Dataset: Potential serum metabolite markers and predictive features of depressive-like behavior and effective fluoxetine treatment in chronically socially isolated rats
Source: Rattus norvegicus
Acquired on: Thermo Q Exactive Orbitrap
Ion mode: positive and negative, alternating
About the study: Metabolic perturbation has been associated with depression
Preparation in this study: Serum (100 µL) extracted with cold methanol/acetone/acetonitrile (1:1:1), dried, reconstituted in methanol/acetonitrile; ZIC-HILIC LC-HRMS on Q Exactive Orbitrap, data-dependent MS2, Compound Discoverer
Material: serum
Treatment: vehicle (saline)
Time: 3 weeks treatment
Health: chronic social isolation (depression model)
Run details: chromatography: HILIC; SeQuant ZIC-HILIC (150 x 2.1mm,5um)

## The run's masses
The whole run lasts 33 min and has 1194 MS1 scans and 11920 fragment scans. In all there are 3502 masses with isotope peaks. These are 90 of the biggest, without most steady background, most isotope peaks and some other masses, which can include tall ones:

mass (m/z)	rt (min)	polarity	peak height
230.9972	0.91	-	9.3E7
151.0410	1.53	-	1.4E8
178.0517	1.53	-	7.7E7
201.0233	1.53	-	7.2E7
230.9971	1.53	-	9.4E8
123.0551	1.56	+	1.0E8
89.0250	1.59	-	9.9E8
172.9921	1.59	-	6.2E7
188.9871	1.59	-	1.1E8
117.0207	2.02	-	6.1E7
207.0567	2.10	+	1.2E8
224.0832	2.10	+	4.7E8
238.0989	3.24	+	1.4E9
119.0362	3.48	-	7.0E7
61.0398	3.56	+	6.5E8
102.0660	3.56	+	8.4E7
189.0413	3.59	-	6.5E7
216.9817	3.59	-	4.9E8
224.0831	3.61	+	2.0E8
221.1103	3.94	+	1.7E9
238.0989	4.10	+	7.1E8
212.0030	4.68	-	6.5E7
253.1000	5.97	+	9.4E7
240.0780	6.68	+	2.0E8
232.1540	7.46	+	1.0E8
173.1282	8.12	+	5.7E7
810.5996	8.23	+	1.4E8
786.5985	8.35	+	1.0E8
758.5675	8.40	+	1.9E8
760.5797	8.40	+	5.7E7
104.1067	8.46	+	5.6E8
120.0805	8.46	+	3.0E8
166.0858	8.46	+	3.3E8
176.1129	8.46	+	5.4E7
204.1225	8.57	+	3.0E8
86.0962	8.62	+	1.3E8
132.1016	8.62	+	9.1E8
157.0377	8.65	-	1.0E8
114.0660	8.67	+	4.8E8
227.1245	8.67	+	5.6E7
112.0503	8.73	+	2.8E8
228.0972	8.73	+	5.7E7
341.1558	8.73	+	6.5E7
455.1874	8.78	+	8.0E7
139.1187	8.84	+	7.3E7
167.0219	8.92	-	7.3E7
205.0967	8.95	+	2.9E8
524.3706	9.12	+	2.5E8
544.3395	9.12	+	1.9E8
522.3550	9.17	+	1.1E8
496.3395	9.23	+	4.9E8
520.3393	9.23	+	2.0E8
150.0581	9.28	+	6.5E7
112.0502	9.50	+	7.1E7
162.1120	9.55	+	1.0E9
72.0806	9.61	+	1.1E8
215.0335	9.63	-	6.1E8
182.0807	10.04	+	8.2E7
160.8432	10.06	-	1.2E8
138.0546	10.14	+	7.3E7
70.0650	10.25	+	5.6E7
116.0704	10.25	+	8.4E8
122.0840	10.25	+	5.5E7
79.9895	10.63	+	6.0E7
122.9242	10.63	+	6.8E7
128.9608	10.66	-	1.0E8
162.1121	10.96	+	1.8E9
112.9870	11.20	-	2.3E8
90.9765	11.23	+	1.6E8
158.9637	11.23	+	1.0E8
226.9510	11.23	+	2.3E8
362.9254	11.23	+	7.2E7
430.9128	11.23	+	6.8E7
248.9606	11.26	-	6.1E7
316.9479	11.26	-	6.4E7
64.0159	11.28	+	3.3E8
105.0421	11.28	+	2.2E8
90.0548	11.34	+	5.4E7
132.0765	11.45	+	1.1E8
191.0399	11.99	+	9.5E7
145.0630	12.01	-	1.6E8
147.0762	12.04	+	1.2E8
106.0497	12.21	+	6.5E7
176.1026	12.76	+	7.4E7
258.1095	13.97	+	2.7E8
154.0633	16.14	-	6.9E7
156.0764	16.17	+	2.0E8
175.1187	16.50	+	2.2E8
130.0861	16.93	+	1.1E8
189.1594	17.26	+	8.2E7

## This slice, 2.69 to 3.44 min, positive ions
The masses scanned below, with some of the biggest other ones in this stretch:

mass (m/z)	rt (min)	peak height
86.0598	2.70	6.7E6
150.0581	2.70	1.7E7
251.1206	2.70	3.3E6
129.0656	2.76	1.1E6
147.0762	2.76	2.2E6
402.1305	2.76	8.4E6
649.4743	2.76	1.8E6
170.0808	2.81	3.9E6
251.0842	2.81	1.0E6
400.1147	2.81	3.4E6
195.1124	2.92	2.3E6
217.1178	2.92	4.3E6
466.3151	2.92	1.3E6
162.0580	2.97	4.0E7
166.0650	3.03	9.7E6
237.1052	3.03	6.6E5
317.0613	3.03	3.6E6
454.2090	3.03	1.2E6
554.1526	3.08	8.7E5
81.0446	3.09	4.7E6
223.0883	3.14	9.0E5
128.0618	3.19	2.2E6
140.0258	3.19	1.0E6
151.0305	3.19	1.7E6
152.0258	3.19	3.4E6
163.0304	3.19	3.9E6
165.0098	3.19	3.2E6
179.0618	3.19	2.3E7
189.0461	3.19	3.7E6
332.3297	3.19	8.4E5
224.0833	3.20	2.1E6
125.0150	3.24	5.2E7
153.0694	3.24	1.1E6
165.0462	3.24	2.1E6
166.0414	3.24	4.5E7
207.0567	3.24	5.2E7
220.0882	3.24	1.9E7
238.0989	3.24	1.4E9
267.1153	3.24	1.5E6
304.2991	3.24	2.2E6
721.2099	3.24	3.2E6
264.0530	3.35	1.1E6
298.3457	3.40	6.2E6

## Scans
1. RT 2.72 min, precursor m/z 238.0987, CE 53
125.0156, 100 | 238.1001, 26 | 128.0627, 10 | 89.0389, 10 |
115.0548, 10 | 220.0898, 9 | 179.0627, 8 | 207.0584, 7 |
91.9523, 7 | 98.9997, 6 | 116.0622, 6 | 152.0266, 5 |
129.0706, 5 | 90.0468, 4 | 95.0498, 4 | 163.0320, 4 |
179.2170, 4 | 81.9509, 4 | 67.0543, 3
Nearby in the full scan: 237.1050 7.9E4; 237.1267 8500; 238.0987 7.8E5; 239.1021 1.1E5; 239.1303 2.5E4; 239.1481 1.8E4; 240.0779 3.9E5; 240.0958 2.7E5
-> C13H16ClNO, [M+H]+: Ketamine or an isomer (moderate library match). CNC1(c2ccccc2Cl)CCCCC1=O. Compound class: Benzenoids > Benzene and substituted derivatives.
Peak assignments:
  67.0543 = C5H7+
  115.0548 = C9H7+
  125.0156 = C7H6Cl+
  128.0627 = C10H8+•
  129.0706 = C10H9+
  152.0266 = C8H7ClN+ loss of C5H10O
  163.0320 = C10H8Cl+ loss of C3H9NO
  179.0627 = C11H12Cl+ loss of C2H5NO
  207.0584 = C12H12ClO+ loss of CH5N
  220.0898 = C13H15ClN+ loss of H2O
  238.1001 = C13H17ClNO+ precursor

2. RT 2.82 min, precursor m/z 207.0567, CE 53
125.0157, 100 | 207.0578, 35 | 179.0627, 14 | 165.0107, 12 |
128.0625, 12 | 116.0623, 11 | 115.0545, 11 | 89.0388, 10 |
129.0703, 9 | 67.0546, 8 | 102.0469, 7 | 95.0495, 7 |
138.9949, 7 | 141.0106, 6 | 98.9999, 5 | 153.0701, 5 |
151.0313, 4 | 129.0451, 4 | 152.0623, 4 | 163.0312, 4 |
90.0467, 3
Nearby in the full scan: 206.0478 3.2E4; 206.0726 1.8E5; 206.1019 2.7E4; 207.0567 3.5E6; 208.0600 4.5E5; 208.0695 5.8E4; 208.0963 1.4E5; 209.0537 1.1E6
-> The ion is C12H12ClO+. Estimated probability 0.99.
Peak assignments:
  67.0546 = C5H7+
  89.0388 = C7H5+
  95.0495 = C6H7O+
  98.9999 = C5H4Cl+
  115.0545 = C9H7+ loss of C3H5ClO
  116.0623 = C9H8+•
  125.0157 = C7H6Cl+ loss of C5H6O
  128.0625 = C10H8+•
  129.0703 = C10H9+ loss of C2H3ClO
  138.9949 = C7H4ClO+ loss of C5H8
  141.0106 = C7H6ClO+ loss of C5H6
  153.0701 = C12H9+
  165.0107 = C9H6ClO+ loss of C3H6
  179.0627 = C11H12Cl+ loss of CO
  207.0578 = C12H12ClO+ precursor
Possible structures for C12H13ClO2 [M+H-H2O]+ (probability):
  2-(2-chlorophenyl)-2-hydroxycyclohexan-1-one, O=C1CCCCC1(O)c1ccccc1Cl (0.15)
  something else (0.85)

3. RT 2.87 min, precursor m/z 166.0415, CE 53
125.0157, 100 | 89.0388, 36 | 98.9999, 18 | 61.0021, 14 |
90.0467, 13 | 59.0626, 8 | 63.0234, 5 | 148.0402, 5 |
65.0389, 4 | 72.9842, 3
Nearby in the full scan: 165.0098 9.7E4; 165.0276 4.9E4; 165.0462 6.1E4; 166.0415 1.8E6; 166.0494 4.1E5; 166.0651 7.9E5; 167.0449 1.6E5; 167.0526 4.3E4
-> The ion is C9H9ClN+. Estimated probability 0.99. Class: Benzene and substituted derivatives.
Peak assignments:
  63.0234 = C5H3+
  65.0389 = C5H5+
  89.0388 = C7H5+ loss of C2H4ClN
  90.0467 = C7H6+•
  98.9999 = C5H4Cl+ loss of C4H5N
  125.0157 = C7H6Cl+ loss of C2H3N

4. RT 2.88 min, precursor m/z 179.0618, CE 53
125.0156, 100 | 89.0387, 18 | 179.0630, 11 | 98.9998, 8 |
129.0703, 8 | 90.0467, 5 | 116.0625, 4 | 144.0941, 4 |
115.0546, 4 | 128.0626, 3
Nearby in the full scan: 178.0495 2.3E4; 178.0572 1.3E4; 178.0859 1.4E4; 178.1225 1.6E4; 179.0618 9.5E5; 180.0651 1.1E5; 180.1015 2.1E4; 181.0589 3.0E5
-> The ion is C11H12Cl+. Estimated probability 0.99. Class: Benzene and substituted derivatives.
Peak assignments:
  89.0387 = C7H5+ loss of C4H7Cl
  98.9998 = C5H4Cl+ loss of C6H8
  125.0156 = C7H6Cl+ loss of C4H6
  129.0703 = C10H9+ loss of CH3Cl
  179.0630 = C11H12Cl+ precursor

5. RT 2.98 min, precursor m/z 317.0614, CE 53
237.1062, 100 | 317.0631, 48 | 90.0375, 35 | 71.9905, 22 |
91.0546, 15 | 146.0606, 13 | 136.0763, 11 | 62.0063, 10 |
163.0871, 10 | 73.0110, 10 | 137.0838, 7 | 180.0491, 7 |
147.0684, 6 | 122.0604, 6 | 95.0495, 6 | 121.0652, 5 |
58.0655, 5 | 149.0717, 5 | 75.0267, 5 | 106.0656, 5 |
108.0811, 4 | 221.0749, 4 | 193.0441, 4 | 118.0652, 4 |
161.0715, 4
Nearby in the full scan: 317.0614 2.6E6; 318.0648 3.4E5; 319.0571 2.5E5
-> C12H17N2O4S2+; most likely C12H16N2O4S2 as [M+H]+. No structure assigned. Estimated probability 0.78.
Peak assignments:
  58.0655 = C3H8N+
  62.0063 = CH4NS+
  71.9905 = C2H2NS+
  73.0110 = C3H5S+
  75.0267 = C3H7S+
  90.0375 = C3H8NS+
  91.0546 = C7H7+
  95.0495 = C6H7O+
  106.0656 = C7H8N+
  108.0811 = C7H10N+
  121.0652 = C8H9O+
  122.0604 = C7H8NO+
  136.0763 = C8H10NO+
  146.0606 = C9H8NO+
  149.0717 = C8H9N2O+
  163.0871 = C9H11N2O+
  180.0491 = C9H10NOS+
  221.0749 = C11H13N2OS+ loss of CH4O3S
  237.1062 = C12H17N2OS+ loss of SO3
  317.0631 = C12H17N2O4S2+ precursor
Possible structures for C12H16N2O4S2 [M+H]+ (probability):
  Cc1ccc(OS(=O)(=O)O)c(C)c1NC1=NCCCS1 (in silico) (0.08)
  Cc1cc(OS(=O)(=O)O)cc(C)c1NC1=NCCCS1 (in silico) (0.07)
  something else (0.85)

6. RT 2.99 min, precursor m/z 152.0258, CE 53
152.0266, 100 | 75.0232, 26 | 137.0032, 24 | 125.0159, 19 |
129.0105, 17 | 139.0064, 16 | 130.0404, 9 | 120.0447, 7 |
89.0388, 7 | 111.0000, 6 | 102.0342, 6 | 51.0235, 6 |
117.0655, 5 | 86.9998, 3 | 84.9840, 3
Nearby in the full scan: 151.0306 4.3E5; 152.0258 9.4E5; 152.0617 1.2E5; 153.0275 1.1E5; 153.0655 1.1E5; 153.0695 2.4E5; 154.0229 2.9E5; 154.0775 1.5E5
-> The ion is best explained as C8H7ClN+.
Peak assignments:
  51.0235 = C4H3+
  84.9840 = C4H2Cl+ loss of C4H5N
  86.9998 = C4H4Cl+ loss of C4H3N
  89.0388 = C7H5+ loss of CH2ClN
  102.0342 = C7H4N+ loss of CH3Cl
  111.0000 = C6H4Cl+ loss of C2H3N
  125.0159 = C7H6Cl+ loss of HCN
  137.0032 = C7H4ClN+•
  152.0266 = C8H7ClN+ precursor

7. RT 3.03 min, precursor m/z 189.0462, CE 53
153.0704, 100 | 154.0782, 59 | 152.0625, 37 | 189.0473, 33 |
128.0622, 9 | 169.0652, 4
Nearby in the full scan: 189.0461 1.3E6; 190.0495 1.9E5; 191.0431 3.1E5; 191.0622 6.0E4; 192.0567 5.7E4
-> The ion is C12H10Cl+. Estimated probability 0.99.
Peak assignments:
  153.0704 = C12H9+ loss of HCl
  154.0782 = C12H10+•
  189.0473 = C12H10Cl+ precursor

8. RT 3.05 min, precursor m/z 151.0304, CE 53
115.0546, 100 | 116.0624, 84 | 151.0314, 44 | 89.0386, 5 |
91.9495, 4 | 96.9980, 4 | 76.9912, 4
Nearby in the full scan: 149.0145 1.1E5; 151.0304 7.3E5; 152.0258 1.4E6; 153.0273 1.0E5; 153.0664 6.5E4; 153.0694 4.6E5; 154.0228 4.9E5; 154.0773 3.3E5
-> The ion is C9H8Cl+. Estimated probability 0.99.
Peak assignments:
  89.0386 = C7H5+ loss of C2H3Cl
  115.0546 = C9H7+ loss of HCl
  116.0624 = C9H8+•
  151.0314 = C9H8Cl+ precursor

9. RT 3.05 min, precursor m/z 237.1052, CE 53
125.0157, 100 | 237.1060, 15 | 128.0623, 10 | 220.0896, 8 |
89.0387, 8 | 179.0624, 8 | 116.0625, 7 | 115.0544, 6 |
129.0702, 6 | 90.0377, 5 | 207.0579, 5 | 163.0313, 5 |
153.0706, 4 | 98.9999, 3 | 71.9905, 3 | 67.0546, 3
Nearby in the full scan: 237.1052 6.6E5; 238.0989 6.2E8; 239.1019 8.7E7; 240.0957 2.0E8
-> Not annotated.

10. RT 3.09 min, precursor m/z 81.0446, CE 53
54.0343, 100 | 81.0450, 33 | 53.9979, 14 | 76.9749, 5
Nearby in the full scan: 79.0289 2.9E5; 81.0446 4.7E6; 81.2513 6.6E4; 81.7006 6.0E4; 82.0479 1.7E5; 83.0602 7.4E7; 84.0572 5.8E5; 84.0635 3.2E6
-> C4H5N2+; most likely C4H4N2 as [M+H]+. No structure assigned. Estimated probability 0.93.
Peak assignments:
  54.0343 = C3H4N+ loss of HCN
  81.0450 = C4H5N2+ precursor
Possible structures for C4H4N2 [M+H]+ (probability):
  Pyrimidine, c1cncnc1 (0.37)
  Pyrazine, c1cnccn1 (0.28)
  Pyridazine, c1ccnnc1 (0.08)
  something else (0.27)

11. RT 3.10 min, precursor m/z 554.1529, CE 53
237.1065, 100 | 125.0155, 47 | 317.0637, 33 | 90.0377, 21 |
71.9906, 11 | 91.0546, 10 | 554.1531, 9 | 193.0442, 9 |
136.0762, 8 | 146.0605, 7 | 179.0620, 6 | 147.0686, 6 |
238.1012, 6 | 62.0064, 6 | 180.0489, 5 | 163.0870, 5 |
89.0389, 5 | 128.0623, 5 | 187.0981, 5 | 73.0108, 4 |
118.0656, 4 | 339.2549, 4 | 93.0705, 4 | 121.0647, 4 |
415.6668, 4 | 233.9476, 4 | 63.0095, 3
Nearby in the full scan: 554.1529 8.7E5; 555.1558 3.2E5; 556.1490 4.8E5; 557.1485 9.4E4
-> Unassigned.

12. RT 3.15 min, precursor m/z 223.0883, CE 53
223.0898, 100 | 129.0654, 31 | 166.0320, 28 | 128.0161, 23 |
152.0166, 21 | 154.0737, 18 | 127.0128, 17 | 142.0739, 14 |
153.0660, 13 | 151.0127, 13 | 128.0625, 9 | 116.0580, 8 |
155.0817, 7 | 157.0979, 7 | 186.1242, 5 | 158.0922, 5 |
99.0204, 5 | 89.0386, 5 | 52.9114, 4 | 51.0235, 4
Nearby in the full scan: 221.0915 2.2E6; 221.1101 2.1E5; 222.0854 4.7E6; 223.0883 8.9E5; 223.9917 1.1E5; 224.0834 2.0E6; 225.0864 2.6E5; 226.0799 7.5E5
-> No annotation.

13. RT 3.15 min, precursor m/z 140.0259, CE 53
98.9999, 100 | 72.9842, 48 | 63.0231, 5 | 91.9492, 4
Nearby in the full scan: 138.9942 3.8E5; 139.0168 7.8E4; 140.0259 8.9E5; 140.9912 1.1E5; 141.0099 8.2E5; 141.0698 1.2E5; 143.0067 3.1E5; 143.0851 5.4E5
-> Best ion formula, uncertain: C7H7ClN+. Estimated probability 0.64.
Peak assignments:
  63.0231 = C5H3+ loss of C2H4ClN
  72.9842 = C3H2Cl+ loss of C4H5N
  98.9999 = C5H4Cl+ loss of C2H3N

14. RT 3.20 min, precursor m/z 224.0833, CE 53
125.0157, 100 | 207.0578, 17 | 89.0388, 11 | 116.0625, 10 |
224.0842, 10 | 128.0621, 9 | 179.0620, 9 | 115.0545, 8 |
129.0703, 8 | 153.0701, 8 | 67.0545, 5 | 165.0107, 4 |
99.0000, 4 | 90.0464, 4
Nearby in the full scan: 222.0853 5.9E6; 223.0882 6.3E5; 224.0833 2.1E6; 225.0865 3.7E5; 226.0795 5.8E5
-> [M+H]+ of C12H14ClNO. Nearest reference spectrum Norketamine, NC1(c2ccccc2Cl)CCCCC1=O; the fit is partial, so an isomer is as likely. Belongs to Benzene and substituted derivatives.
Peak assignments:
  67.0545 = C5H7+
  115.0545 = C9H7+
  116.0625 = C9H8+•
  125.0157 = C7H6Cl+ loss of C5H9NO
  129.0703 = C10H9+ loss of C2H6ClNO
  165.0107 = C9H6ClO+ loss of C3H9N
  179.0620 = C11H12Cl+ loss of CH3NO
  207.0578 = C12H12ClO+ loss of NH3
  224.0842 = C12H15ClNO+ precursor

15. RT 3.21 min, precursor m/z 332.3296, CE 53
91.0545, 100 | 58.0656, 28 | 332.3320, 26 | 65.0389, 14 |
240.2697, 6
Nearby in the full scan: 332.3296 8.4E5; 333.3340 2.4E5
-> Benzyl-dimethyl-tetradecylammonium, CCCCCCCCCCCCCC[N+](C)(C)Cc1ccccc1 or a close isomer (C23H42N, [M]+). Estimated probability 0.94. Class: Benzene and substituted derivatives.
Peak assignments:
  58.0656 = C3H8N+
  65.0389 = C5H5+
  91.0545 = C7H7+
  240.2697 = C16H34N+ loss of C7H8
  332.3320 = C23H42N+ precursor

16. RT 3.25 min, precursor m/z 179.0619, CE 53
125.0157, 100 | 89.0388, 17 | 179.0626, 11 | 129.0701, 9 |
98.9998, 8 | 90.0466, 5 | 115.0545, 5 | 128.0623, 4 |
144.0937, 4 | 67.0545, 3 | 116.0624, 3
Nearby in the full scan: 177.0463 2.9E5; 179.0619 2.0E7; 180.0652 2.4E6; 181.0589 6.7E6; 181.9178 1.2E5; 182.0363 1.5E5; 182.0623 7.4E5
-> The ion is C11H12Cl+. Estimated probability 0.99. Class: Benzene and substituted derivatives. Possibly formed in the source.
Peak assignments:
  89.0388 = C7H5+ loss of C4H7Cl
  98.9998 = C5H4Cl+ loss of C6H8
  115.0545 = C9H7+ loss of C2H5Cl
  125.0157 = C7H6Cl+ loss of C4H6
  129.0701 = C10H9+ loss of CH3Cl
  179.0626 = C11H12Cl+ precursor

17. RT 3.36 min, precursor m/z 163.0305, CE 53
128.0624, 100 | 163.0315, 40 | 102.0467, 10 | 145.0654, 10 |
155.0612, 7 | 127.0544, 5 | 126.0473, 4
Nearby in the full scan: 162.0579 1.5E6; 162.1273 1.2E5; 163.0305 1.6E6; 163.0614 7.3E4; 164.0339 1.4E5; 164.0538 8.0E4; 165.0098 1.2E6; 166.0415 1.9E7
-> The ion is C10H8Cl+. Possibly formed in the source. Estimated probability 0.99.
Peak assignments:
  127.0544 = C10H7+ loss of HCl
  128.0624 = C10H8+•
  163.0315 = C10H8Cl+ precursor

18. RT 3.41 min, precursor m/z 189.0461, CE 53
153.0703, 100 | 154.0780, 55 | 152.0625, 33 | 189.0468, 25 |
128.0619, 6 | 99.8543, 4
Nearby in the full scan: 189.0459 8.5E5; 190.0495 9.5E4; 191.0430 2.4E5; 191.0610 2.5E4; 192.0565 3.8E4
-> The ion is C12H10Cl+. Estimated probability 0.99.
Peak assignments:
  153.0703 = C12H9+ loss of HCl
  154.0780 = C12H10+•
  189.0468 = C12H10Cl+ precursor
Possible structures (probability):
  1-(8-chloronaphthalen-1-yl)ethanol, CC(O)c1cccc2cccc(Cl)c12 as [M+H-H2O]+ (0.14)
  Clc1ccc(-c2ccccc2)cc1 as [M+H]+ (0.05)
  something else (0.81)

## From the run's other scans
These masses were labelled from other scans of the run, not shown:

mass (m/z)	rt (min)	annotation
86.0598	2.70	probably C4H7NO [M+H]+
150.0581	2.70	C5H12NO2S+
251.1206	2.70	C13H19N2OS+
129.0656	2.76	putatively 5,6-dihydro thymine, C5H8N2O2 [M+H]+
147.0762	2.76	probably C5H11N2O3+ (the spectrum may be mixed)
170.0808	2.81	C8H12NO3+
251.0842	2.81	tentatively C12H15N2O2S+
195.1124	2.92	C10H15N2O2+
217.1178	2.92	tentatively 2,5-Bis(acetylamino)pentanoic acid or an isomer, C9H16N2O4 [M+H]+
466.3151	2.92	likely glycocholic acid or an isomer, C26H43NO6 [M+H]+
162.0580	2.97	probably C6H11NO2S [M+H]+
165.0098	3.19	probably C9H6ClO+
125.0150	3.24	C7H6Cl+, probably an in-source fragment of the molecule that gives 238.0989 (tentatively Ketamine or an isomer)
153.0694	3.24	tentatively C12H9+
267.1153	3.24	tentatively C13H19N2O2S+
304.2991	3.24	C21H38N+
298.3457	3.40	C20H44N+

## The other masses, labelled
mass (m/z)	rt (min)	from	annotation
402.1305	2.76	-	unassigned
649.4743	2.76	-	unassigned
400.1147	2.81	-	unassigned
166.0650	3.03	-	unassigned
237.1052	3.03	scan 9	unassigned
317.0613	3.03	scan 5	probably C12H16N2O4S2 [M+H]+
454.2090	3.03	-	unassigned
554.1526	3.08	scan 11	unassigned
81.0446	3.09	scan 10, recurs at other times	probably C4H4N2 [M+H]+ (perhaps background, or a peak's tail)
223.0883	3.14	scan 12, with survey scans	probably an isotope peak of 220.0882
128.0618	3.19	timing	probably an in-source fragment of the molecule that gives 207.0567 (C12H12ClO+)
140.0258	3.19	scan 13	tentatively C7H7ClN+
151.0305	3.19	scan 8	C9H8Cl+
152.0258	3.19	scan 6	C8H7ClN+
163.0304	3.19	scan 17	C10H8Cl+
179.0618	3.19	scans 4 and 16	C11H12Cl+
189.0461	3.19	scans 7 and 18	C12H10Cl+
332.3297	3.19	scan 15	Benzyl-dimethyl-tetradecylammonium or an isomer, C23H42N [M]+, usually a lab contaminant
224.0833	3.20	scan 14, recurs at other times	tentatively Norketamine or an isomer, C12H14ClNO [M+H]+ (perhaps background, or a peak's tail)
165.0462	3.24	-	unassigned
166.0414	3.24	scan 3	C9H9ClN+
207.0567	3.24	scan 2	C12H12ClO+
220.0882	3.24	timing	probably [M+H-H2O]+ of the molecule that gives 238.0989 (tentatively Ketamine or an isomer)
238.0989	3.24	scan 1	tentatively Ketamine or an isomer, C13H16ClNO [M+H]+
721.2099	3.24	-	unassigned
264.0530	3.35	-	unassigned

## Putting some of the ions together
- At 3.24 min, 3 masses probably come from one molecule, tentatively Ketamine or an isomer (C13H16ClNO): 238.0989 [M+H]+, 220.0882 [M+H-H2O]+ and 125.0150 fragment.